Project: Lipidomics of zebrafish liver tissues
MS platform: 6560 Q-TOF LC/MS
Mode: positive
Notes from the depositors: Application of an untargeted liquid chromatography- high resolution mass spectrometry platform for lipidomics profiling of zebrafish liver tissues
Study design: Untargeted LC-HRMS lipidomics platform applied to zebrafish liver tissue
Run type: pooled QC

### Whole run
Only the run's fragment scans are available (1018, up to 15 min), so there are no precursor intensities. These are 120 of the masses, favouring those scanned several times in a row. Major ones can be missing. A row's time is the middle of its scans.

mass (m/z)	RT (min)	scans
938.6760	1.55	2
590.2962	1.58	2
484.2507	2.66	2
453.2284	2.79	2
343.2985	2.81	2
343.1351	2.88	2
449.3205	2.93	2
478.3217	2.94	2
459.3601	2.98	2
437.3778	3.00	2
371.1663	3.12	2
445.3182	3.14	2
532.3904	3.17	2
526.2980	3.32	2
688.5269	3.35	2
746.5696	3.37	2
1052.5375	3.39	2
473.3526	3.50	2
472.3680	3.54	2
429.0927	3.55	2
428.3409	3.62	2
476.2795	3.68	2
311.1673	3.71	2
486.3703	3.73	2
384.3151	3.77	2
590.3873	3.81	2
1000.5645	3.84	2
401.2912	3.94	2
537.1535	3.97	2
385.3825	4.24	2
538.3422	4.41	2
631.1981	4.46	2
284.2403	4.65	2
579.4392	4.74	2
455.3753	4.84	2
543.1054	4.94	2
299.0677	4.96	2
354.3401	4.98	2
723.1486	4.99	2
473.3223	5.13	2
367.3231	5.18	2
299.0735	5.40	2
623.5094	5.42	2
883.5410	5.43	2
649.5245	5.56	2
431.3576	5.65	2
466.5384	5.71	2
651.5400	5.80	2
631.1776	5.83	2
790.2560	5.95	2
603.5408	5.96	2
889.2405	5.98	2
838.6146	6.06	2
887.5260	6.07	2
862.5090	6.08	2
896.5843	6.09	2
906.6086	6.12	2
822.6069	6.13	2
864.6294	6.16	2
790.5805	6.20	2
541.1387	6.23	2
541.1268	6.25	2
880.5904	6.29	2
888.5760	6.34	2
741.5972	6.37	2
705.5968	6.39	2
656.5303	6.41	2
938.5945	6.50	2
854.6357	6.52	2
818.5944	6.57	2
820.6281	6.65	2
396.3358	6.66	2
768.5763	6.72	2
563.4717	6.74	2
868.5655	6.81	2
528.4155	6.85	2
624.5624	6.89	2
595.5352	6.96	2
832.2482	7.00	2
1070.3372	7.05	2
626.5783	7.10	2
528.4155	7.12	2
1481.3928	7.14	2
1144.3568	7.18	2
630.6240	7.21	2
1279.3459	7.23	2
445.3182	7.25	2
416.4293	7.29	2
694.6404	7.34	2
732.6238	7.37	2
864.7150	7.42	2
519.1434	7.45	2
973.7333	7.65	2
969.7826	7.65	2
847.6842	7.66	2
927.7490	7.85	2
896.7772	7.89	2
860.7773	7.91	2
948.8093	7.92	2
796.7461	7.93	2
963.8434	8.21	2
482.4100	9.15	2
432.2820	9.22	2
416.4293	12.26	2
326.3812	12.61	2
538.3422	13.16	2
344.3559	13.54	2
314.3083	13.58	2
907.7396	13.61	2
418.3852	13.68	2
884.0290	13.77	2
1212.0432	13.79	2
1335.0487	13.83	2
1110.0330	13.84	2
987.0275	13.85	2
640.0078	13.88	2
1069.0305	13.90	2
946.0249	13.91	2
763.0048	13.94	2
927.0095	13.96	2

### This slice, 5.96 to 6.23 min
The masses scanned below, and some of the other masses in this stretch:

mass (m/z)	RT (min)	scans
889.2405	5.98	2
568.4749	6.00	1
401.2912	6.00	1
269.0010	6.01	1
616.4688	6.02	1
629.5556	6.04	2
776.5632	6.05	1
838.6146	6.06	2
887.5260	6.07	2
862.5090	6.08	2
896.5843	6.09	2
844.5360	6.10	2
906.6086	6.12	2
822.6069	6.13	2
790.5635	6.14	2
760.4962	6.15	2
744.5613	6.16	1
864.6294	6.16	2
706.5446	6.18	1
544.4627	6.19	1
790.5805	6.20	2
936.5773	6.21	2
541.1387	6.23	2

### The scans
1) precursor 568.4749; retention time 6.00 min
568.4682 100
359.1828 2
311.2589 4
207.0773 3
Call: Best ion formula, uncertain: C35H63NNaO3+. Another ion of the same compound would help confirm this.
Peak assignments: 311.2589: C19H35O3+; 568.4682: precursor

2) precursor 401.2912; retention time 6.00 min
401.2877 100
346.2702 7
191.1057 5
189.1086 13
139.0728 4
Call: Best ion formula, uncertain: C20H42NaO6+. Another ion of the same compound would help confirm this.

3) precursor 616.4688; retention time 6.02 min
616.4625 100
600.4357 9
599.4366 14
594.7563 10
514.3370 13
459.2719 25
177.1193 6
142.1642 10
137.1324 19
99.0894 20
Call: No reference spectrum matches. No formula scored well. Precursor loses NH3 to 599.4366. By mass alone: 137.1324 C10H17+.

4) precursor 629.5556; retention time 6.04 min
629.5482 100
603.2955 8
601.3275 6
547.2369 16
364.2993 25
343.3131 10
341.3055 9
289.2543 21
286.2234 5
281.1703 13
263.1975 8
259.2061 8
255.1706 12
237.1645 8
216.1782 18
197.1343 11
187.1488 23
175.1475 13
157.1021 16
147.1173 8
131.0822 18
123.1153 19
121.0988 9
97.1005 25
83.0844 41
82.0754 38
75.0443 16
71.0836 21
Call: Best ion formula, uncertain: C41H73O4+. A better scan would help confirm this.

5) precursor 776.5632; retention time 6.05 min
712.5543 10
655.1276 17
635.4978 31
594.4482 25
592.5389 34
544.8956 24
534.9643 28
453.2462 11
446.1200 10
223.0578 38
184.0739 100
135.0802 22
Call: Best ion formula, uncertain: C45H79NO7P+. A better scan would help confirm this.
Peak assignments: 135.0802: C9H11O+; 184.0739: C5H15NO4P+

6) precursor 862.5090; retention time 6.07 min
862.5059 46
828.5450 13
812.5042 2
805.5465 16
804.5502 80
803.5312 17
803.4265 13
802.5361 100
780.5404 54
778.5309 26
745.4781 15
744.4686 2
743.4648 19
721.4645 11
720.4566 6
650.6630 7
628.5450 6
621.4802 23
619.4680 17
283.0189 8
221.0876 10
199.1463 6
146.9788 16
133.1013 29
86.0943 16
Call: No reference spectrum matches. No formula scored well. Precursor loses C3H9N to 803.4265. By mass alone: 133.1013 C10H13+.

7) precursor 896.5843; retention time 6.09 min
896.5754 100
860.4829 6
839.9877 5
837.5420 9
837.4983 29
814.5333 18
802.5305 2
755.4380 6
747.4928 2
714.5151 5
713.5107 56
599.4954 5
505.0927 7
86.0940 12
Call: Lipid PC 42:8;O (C50H84NO9P, [M+Na]+); chains and positions are not fixed.
Peak assignments: 802.5305: C44H78NNaO8P+ (loss of C6H6O); 837.4983: C47H75NaO9P+ (loss of C3H9N); 896.5754: precursor

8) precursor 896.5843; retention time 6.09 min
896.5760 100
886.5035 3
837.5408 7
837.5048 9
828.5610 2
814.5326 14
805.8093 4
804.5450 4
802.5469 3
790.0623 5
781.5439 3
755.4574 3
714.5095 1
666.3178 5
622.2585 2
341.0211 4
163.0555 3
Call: Probably PC 42:8;O, C50H84NO9P, as [M+Na]+. A better scan would help confirm this.
Peak assignments: 755.4574: C42H69NaO8P+; 802.5469: C48H78NNaO5P+ (loss of C2H6O4); 837.5048: C47H75NaO9P+ (loss of C3H9N); 896.5760: precursor

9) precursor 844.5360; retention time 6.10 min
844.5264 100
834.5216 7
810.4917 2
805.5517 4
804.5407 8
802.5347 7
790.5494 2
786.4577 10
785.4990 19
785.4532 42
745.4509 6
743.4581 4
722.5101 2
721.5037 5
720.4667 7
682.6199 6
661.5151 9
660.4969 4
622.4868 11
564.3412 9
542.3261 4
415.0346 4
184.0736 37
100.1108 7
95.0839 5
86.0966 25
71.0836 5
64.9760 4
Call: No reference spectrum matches. No formula scored well. Precursor loses C3H9N to 785.4532. By mass alone: 86.0966 C5H12N+.

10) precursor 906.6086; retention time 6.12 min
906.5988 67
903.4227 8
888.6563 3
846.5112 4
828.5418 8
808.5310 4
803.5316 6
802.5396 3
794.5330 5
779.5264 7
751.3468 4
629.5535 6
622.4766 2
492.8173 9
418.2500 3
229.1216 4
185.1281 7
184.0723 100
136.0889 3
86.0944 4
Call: Level 3: PC 46:12 | C54H84NO8P | [M+H]+.
Peak assignments: 184.0723: C5H15NO4P+; 229.1216: C15H17O2+; 906.5988: precursor

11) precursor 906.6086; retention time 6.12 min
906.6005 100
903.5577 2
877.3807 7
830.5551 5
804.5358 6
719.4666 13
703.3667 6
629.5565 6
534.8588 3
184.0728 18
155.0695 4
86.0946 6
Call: PC 46:12, C54H84NO8P, [M+H]+; phosphatidylcholine by its class-specific fragments. Sum composition; the individual chains are not resolved.
Peak assignments: 155.0695: C8H11O3+; 184.0728: C5H15NO4P+; 906.6005: precursor

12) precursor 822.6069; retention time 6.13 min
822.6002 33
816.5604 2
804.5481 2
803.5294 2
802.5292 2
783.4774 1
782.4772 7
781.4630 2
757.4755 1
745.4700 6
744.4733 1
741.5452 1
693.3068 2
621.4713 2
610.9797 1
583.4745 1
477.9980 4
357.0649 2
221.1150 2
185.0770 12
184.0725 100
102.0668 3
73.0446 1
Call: Ion formula C47H85NO8P+; adduct and structure open. Class: Glycerophospholipids.
Peak assignments: 184.0725: C5H15NO4P+; 822.6002: precursor

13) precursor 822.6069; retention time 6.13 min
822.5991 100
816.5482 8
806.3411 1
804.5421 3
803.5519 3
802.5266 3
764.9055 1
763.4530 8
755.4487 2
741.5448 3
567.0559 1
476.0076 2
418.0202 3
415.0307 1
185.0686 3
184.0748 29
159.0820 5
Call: Ion formula C47H85NO8P+; adduct and structure open. Class: Glycerophospholipids.
Peak assignments: 184.0748: C12H10NO+; 185.0686: C8H11NO4+•; 822.5991: precursor

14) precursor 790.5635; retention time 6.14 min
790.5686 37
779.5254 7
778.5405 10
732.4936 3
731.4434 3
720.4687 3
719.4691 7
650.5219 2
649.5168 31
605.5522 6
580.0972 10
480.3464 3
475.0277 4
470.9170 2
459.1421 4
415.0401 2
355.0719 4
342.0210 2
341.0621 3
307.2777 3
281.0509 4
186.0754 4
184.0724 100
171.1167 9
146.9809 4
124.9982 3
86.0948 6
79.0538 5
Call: A weak lead: PC 34:2;O2, C42H80NO10P, [M+H]+.
Peak assignments: 79.0538: C6H7+; 171.1167: C13H15+; 184.0724: C5H15NO4P+; 605.5522: C39H73O4+; 649.5168: C36H74O7P+

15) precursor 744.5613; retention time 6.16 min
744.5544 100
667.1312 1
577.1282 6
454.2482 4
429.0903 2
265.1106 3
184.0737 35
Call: Best ion formula, uncertain: C41H79NO8P+.
Peak assignments: 184.0737: C5H15NO4P+; 744.5544: precursor

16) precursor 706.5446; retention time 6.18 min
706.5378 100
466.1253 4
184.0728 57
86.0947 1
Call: C38H77NO8P+; most likely C38H76NO8P as [M+H]+. No structure assigned. Class: Glycerophospholipids.
Peak assignments: 184.0728: C5H15NO4P+; 706.5378: precursor

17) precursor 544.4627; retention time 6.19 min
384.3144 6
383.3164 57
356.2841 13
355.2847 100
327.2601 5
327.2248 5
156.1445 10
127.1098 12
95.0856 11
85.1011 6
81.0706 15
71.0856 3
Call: C31H62NO6+; most likely C31H58O6 as [M+NH4]+. No structure assigned. Class: Glycerolipids.
Peak assignments: 81.0706: C6H9+; 85.1011: C6H13+; 95.0856: C7H11+; 355.2847: C21H39O4+; 383.3164: C23H43O4+

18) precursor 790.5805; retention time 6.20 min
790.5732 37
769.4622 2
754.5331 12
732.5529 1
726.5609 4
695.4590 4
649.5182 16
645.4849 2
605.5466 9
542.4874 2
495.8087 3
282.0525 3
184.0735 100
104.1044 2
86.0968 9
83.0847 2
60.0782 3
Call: Lipid: PC O-38:7 (C46H80NO7P, [M+H]+). Sum composition; the individual chains are not resolved.
Peak assignments: 86.0968: C5H12N+; 184.0735: C5H15NO4P+; 605.5466: C39H73O4+; 754.5331: C46H75O6P+•; 790.5732: precursor

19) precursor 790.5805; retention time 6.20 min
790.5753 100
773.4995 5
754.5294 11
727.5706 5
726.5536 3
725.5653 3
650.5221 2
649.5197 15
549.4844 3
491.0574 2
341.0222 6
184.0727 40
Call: Lipid: PC O-38:7 (C46H80NO7P, [M+H]+).
Peak assignments: 184.0727: C5H15NO4P+; 549.4844: C35H65O4+; 754.5294: C46H75O6P+•; 790.5753: precursor

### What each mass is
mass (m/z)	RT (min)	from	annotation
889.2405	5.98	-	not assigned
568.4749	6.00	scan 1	tentatively C35H63NNaO3+
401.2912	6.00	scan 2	tentatively C20H42NaO6+
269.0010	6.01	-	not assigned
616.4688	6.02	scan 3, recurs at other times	not assigned (perhaps background, or a peak's tail)
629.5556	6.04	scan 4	tentatively C41H73O4+
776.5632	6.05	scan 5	tentatively C45H79NO7P+
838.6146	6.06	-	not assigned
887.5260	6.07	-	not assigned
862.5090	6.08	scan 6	not assigned
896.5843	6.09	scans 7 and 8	PC 42:8;O, C50H84NO9P [M+Na]+
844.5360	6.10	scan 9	not assigned
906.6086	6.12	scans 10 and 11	PC 46:12, C54H84NO8P [M+H]+
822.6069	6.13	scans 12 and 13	C47H85NO8P+
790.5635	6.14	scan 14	tentatively PC 34:2;O2, C42H80NO10P [M+H]+
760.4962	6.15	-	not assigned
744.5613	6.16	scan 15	tentatively C41H79NO8P+
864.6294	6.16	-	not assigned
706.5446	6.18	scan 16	probably C38H76NO8P [M+H]+
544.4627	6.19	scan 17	probably C31H58O6 [M+NH4]+
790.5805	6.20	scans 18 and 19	PC O-38:7, C46H80NO7P [M+H]+
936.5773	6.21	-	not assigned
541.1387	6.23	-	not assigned